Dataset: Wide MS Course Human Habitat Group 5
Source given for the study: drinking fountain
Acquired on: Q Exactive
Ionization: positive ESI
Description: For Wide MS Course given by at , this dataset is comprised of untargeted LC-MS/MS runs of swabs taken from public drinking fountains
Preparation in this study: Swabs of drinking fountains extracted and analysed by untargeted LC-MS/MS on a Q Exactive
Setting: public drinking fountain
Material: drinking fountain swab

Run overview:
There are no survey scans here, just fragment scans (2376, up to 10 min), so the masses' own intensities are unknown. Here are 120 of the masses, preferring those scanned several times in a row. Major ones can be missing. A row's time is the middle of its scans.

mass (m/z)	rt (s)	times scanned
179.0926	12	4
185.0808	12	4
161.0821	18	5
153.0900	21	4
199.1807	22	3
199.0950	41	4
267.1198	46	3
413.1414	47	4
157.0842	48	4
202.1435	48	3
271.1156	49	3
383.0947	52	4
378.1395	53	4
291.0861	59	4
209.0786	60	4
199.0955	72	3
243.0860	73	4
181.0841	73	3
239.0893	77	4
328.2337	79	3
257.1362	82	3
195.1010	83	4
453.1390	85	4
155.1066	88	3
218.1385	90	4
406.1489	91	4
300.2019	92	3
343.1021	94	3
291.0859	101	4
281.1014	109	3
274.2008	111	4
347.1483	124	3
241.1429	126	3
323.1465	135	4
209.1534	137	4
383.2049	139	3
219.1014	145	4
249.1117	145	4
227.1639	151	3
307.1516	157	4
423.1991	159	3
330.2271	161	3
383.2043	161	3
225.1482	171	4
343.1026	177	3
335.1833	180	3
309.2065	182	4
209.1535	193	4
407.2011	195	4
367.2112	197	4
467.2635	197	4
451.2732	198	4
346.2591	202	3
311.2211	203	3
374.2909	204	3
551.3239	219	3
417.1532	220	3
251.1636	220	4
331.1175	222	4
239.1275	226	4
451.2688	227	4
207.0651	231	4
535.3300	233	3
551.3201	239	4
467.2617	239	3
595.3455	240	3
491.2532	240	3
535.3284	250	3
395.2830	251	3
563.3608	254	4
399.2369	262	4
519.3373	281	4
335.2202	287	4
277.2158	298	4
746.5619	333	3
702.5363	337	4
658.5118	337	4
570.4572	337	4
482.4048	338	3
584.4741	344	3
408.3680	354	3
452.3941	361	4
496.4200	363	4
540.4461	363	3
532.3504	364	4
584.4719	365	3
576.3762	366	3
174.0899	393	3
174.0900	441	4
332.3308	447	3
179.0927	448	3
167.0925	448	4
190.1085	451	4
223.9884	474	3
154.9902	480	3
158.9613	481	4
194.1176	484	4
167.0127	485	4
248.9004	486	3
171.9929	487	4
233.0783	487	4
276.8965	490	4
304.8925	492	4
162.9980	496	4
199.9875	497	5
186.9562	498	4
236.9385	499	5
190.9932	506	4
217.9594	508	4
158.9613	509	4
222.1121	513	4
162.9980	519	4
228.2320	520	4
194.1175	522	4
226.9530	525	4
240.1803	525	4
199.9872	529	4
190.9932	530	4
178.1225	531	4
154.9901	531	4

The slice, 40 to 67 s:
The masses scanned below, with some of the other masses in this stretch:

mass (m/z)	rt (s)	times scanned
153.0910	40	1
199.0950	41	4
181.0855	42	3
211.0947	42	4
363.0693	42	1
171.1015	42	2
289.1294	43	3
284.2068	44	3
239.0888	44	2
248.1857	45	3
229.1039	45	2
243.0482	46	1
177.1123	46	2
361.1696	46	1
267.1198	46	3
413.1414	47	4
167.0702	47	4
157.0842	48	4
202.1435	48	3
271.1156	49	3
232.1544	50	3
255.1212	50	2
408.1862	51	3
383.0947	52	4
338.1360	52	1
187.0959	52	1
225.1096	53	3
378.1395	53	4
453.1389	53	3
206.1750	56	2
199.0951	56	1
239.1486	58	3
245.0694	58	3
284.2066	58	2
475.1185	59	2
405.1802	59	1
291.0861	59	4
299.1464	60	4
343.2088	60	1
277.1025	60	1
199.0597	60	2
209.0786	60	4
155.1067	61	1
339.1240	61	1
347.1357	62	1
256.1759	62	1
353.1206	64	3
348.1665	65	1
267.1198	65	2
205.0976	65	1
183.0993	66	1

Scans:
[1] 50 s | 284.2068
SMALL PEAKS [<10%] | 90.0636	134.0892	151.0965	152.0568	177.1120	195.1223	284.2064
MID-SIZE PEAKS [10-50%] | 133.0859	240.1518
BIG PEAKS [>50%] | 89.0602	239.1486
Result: Tentatively 3,6,9,12,15-Pentaoxaheptadecan-1-ol, CCOCCOCCOCCOCCOCCO (C12H26O6, [M+NH4]+). Likely class: Organooxygen compounds.
Structure candidates for C12H26O6 [M+NH4]+, most likely first: 55% 3,6,9,12,15-Pentaoxaheptadecan-1-ol, CCOCCOCCOCCOCCOCCO; 45% other
Peak assignments: 89.0602: C4H9O2+; 133.0859: C6H13O3+; 151.0965: C6H15O4+; 239.1486: C10H23O6+ loss of C2H7N; 284.2064: precursor

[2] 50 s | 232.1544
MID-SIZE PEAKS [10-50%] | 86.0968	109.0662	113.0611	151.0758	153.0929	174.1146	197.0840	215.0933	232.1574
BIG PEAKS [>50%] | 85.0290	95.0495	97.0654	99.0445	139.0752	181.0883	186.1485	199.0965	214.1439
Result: Ion formula probably C11H22NO4+.

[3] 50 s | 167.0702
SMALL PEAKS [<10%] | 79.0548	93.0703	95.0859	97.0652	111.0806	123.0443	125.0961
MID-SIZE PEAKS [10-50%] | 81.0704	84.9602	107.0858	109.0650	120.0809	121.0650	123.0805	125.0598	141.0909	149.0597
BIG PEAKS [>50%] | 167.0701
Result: Neutral losses: H2O to 149.0597, C2H2O to 125.0598, CH2O2 to 121.0650, C3H2O3 to 81.0704. Small ions: 125.0598 C7H9O2+, 123.0443 C7H7O2+, 121.0650 C8H9O+, 111.0806 C7H11O+, 109.0650 C7H9O+, 107.0858 C8H11+, 97.0652 C6H9O+, 95.0859 C7H11+, 93.0703 C7H9+, 81.0704 C6H9+, 79.0548 C6H7+.

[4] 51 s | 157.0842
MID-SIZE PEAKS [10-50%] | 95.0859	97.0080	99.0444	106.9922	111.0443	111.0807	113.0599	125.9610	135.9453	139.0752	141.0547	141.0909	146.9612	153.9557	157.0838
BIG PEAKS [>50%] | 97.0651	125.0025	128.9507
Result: Ion formula probably C6H14NaO3+. The call may need more than this one scan. Some main peaks are unassigned, so the spectrum may be mixed.

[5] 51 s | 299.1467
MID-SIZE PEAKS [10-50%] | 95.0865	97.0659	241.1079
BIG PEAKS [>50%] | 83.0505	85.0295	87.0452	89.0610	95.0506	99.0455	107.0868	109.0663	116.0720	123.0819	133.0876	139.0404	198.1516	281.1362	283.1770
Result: Neutral losses: H2O to 281.1362.

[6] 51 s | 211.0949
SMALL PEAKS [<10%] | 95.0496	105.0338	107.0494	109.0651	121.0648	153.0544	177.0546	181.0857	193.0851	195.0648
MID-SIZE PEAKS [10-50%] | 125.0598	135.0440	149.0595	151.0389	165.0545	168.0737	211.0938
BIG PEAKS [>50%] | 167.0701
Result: Ion formula probably C9H16NaO4+. The call may need more than this one scan.

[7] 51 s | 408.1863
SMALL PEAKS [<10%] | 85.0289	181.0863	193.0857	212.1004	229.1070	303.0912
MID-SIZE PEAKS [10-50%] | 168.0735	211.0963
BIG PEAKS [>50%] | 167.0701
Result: Tentatively COc1cc(CC(O)CO)cc(OC)c1OC1OC(CO)C(O)C(O)C1O or a related isomer (C17H26O10, [M+NH4]+).
Peak assignments: 167.0701: C9H11O3+; 193.0857: C11H13O3+; 211.0963: C11H15O4+; 229.1070: C11H17O5+

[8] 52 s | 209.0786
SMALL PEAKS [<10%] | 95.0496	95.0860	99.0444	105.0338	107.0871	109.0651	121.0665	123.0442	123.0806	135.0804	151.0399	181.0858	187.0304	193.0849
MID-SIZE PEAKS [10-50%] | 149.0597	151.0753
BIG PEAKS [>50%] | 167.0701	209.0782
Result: Ion C9H14NaO4+, likely [M+Na]+ of C9H14O4; structure open. Another ion of the same compound would help confirm this.
Peak assignments: 95.0496: C6H7O+; 95.0860: C7H11+; 99.0444: C5H7O2+; 105.0338: C7H5O+; 109.0651: C7H9O+; 123.0442: C7H7O2+; 149.0597: C9H9O2+; 151.0753: C9H11O2+; 167.0701: C9H11O3+; 209.0782: precursor

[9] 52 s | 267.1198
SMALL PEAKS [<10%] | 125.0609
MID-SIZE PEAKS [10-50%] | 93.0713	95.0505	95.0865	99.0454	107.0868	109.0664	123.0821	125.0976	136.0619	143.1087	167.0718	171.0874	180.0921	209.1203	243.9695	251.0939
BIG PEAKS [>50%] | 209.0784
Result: Small ions: 171.0874 C6H11N4O2+, 136.0619 C5H6N5+.

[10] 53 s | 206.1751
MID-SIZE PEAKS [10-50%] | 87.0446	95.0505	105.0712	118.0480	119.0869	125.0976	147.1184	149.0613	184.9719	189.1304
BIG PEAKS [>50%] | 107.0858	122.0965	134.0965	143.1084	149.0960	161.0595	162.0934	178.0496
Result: Ion formula probably C10H24NO3+. Some main peaks are unassigned, so the spectrum may be mixed.

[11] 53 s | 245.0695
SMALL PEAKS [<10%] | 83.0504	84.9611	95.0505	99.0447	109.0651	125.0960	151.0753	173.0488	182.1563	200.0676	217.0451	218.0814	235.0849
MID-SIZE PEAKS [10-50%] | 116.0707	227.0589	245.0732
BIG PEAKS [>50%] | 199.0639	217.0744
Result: Likely metal adduct ion.

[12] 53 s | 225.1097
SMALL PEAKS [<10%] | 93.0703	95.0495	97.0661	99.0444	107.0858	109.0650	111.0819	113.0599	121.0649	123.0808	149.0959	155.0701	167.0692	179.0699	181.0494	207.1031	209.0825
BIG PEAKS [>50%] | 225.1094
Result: Ion formula probably C10H18NaO4+. A better scan would help confirm this.

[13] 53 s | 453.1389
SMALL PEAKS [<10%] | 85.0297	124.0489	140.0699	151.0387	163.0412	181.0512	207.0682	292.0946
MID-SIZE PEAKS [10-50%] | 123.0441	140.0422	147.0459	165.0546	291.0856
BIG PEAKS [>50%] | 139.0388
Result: Tentatively Catechin 7-O-glucopyranoside, OCC1OC(Oc2cc(O)c3c(c2)OC(c2ccc(O)c(O)c2)C(O)C3)C(O)C(O)C1O or a related isomer (C21H24O11, [M+H]+). Likely class: Flavonoids.
Peak assignments: 123.0441: C7H7O2+; 139.0388: C7H7O3+; 151.0387: C8H7O3+; 165.0546: C9H9O3+; 291.0856: C15H15O6+

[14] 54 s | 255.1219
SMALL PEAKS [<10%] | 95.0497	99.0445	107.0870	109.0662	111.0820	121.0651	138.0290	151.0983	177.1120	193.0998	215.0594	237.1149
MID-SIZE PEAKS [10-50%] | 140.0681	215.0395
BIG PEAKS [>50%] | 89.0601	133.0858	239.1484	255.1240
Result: Small ions: 133.0858 C6H13O3+, 121.0651 C8H9O+, 99.0445 C5H7O2+, 95.0497 C6H7O+, 89.0601 C4H9O2+.

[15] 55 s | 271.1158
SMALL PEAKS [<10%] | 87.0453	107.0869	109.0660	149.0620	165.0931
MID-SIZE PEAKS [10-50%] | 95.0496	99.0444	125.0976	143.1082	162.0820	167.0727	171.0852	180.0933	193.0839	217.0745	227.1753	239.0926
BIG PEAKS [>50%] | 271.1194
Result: Likely inorganic or metal-containing ion. A better scan would help confirm this.

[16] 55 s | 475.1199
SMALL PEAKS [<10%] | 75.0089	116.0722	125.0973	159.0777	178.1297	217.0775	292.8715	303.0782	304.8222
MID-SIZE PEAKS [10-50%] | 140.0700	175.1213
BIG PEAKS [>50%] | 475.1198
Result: Ion formula C21H24NaO11+; adduct and structure open. Another ion of the same compound would help confirm this.

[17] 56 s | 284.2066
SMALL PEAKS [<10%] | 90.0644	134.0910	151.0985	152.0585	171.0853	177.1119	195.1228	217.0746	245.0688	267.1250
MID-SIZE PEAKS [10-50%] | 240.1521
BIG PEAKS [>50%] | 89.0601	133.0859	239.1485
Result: Tentatively 3,6,9,12,15-Pentaoxaheptadecan-1-ol, CCOCCOCCOCCOCCOCCO (C12H26O6, [M+NH4]+). Likely class: Organooxygen compounds.
Structure candidates for C12H26O6 [M+NH4]+, most likely first: 54% 3,6,9,12,15-Pentaoxaheptadecan-1-ol, CCOCCOCCOCCOCCOCCO; 46% other
Peak assignments: 89.0601: C4H9O2+; 133.0859: C6H13O3+; 195.1228: C8H19O5+ loss of C4H11NO; 239.1485: C10H23O6+ loss of C2H7N

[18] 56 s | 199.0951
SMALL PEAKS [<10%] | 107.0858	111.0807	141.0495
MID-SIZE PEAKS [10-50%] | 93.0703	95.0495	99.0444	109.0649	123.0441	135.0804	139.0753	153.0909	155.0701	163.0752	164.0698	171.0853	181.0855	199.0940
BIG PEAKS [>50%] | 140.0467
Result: Ion C10H15O4+, likely [M+H]+ of C10H14O4; structure open. A better scan would help confirm this.
Peak assignments: 93.0703: C7H9+; 95.0495: C6H7O+; 99.0444: C5H7O2+; 107.0858: C8H11+ loss of C2H4O4; 109.0649: C7H9O+ loss of C3H6O3; 111.0807: C7H11O+ loss of C3H4O3; 123.0441: C7H7O2+ loss of C3H8O2; 139.0753: C8H11O2+ loss of C2H4O2; 140.0467: C7H8O3+•; 153.0909: C9H13O2+ loss of CH2O2; 155.0701: C8H11O3+ loss of C2H4O; 163.0752: C10H11O2+ loss of 2 H2O; 181.0855: C10H13O3+ loss of H2O

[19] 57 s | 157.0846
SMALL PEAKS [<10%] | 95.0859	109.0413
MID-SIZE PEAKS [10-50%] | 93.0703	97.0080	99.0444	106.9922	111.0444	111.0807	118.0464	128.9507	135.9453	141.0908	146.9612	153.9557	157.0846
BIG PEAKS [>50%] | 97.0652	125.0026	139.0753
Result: Neutral losses: H2O to 139.0753. Small ions: 111.0807 C7H11O+, 111.0444 C6H7O2+, 99.0444 C5H7O2+, 97.0652 C6H9O+, 95.0859 C7H11+, 93.0703 C7H9+.

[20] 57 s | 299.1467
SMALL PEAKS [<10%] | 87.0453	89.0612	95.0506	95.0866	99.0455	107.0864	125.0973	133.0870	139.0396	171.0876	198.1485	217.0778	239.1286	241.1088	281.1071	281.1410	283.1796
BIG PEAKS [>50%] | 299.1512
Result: Small ions: 171.0876 C6H11N4O2+.

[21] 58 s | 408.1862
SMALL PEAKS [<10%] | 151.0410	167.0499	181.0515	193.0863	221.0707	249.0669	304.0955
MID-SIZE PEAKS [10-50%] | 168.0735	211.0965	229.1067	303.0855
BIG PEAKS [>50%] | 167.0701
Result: Tentatively COc1cc(CC(O)CO)cc(OC)c1OC1OC(CO)C(O)C(O)C1O or a related isomer (C17H26O10, [M+NH4]+).
Peak assignments: 167.0701: C9H11O3+; 193.0863: C11H13O3+; 211.0965: C11H15O4+; 229.1067: C11H17O5+

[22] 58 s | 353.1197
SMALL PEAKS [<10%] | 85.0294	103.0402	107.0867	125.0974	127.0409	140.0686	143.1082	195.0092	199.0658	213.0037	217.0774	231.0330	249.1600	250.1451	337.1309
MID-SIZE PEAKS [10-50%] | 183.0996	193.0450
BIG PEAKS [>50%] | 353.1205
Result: Ion formula probably C15H22NaO8+. A better scan would help confirm this.

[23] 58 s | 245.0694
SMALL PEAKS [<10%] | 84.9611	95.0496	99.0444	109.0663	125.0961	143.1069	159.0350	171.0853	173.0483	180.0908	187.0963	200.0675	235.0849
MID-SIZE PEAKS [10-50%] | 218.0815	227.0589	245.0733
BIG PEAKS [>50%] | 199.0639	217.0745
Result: Likely metal adduct ion.

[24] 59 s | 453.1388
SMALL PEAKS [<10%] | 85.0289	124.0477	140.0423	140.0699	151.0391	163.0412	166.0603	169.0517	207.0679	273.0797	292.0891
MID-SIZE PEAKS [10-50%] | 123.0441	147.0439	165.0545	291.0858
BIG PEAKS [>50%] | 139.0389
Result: Tentatively Catechin 7-O-glucopyranoside, OCC1OC(Oc2cc(O)c3c(c2)OC(c2ccc(O)c(O)c2)C(O)C3)C(O)C(O)C1O or a related isomer (C21H24O11, [M+H]+). Likely class: Flavonoids.
Peak assignments: 123.0441: C7H7O2+; 139.0389: C7H7O3+; 147.0439: C9H7O2+; 165.0545: C9H9O3+; 291.0858: C15H15O6+

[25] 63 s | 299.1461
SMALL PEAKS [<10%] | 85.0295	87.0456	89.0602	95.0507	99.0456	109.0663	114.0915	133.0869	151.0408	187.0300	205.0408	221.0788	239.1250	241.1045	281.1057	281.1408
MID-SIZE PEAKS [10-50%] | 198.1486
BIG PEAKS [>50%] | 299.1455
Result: Ion formula probably C13H24NaO6+. A better scan would help confirm this.

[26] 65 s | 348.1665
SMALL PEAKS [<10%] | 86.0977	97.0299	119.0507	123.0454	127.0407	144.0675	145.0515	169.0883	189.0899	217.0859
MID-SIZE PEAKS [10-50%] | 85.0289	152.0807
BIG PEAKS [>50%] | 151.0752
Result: Tentatively COc1cc(CCO)ccc1OC1OC(CO)C(O)C(O)C1O or a related isomer (C15H22O8, [M+NH4]+). A better scan would help confirm this.
Structure candidates for C15H22O8 [M+NH4]+, most likely first: 9% COc1cc(CCO)ccc1OC1OC(CO)C(O)C(O)C1O; 6% COc1cc(CCOC2OC(CO)C(O)C(O)C2O)ccc1O; 85% other
Peak assignments: 85.0289: C4H5O2+; 151.0752: C9H11O2+

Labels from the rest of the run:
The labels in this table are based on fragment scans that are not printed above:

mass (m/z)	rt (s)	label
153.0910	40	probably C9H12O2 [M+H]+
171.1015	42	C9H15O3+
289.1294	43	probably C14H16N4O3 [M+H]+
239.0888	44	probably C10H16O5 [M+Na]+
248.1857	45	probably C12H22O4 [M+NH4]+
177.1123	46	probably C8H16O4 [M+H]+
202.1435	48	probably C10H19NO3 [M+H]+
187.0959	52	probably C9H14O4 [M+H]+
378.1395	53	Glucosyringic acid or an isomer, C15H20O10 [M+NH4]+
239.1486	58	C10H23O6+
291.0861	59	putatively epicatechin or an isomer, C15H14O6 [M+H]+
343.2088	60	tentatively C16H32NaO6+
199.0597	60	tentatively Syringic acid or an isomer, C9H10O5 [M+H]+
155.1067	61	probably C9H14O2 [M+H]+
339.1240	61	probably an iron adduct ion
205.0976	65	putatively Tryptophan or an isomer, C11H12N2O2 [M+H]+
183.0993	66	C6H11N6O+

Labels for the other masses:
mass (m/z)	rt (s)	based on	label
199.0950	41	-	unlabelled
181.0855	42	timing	probably [M+H-2H2O]+ of the molecule that gives 239.0888 (C10H16O5)
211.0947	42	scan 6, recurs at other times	tentatively C9H16NaO4+ (perhaps background, or a peak's tail)
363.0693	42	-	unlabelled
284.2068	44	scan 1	tentatively 3,6,9,12,15-Pentaoxaheptadecan-1-ol, C12H26O6 [M+NH4]+, usually a lab contaminant
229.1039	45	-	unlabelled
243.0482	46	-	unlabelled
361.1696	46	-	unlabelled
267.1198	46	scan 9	unlabelled
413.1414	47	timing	probably [M+Na]+ of the molecule that gives 408.1862 (tentatively COc1cc(CC(O)CO)cc(OC)c1OC1OC(CO)C(O)C(O)C1O or an isomer)
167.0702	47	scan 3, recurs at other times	unlabelled (perhaps background, or a peak's tail)
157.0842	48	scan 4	tentatively C6H14NaO3+ (the spectrum may be mixed)
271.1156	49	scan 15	probably an inorganic or metal-containing ion
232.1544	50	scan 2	tentatively C11H22NO4+
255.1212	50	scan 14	unlabelled
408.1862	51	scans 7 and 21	tentatively COc1cc(CC(O)CO)cc(OC)c1OC1OC(CO)C(O)C(O)C1O or an isomer, C17H26O10 [M+NH4]+
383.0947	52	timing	probably [M+Na]+ of the molecule that gives 378.1395 (Glucosyringic acid or an isomer)
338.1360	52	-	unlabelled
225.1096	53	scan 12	tentatively C10H18NaO4+
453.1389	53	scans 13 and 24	tentatively Catechin 7-O-glucopyranoside or an isomer, C21H24O11 [M+H]+
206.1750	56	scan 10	tentatively C10H24NO3+ (the spectrum may be mixed)
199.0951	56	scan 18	probably C10H14O4 [M+H]+
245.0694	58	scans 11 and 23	probably a metal adduct ion
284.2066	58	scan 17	tentatively 3,6,9,12,15-Pentaoxaheptadecan-1-ol, C12H26O6 [M+NH4]+, usually a lab contaminant
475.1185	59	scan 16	probably C21H24NaO11+
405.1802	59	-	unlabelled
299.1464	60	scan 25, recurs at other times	tentatively C13H24NaO6+ (perhaps background, or a peak's tail)
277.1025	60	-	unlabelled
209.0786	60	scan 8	probably C9H14O4 [M+Na]+
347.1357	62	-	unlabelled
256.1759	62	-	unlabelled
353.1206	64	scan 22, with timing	probably [M+Na]+ of the molecule that gives 348.1665 (tentatively COc1cc(CCO)ccc1OC1OC(CO)C(O)C(O)C1O or an isomer)
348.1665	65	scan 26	tentatively COc1cc(CCO)ccc1OC1OC(CO)C(O)C(O)C1O or an isomer, C15H22O8 [M+NH4]+
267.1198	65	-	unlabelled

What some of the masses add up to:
- At 44 s, 2 masses probably come from one molecule, C10H16O5: 239.0888 [M+Na]+ and 181.0855 [M+H-2H2O]+.
- At 51 s, 2 masses probably come from one molecule, tentatively COc1cc(CC(O)CO)cc(OC)c1OC1OC(CO)C(O)C(O)C1O or an isomer (C17H26O10): 408.1862 [M+NH4]+ and 413.1414 [M+Na]+.
- At 53 s, 2 masses probably come from one molecule, Glucosyringic acid or an isomer (C15H20O10): 378.1395 [M+NH4]+ and 383.0947 [M+Na]+.
- At 65 s, 2 masses probably come from one molecule, tentatively COc1cc(CCO)ccc1OC1OC(CO)C(O)C(O)C1O or an isomer (C15H22O8): 348.1665 [M+NH4]+ and 353.1206 [M+Na]+.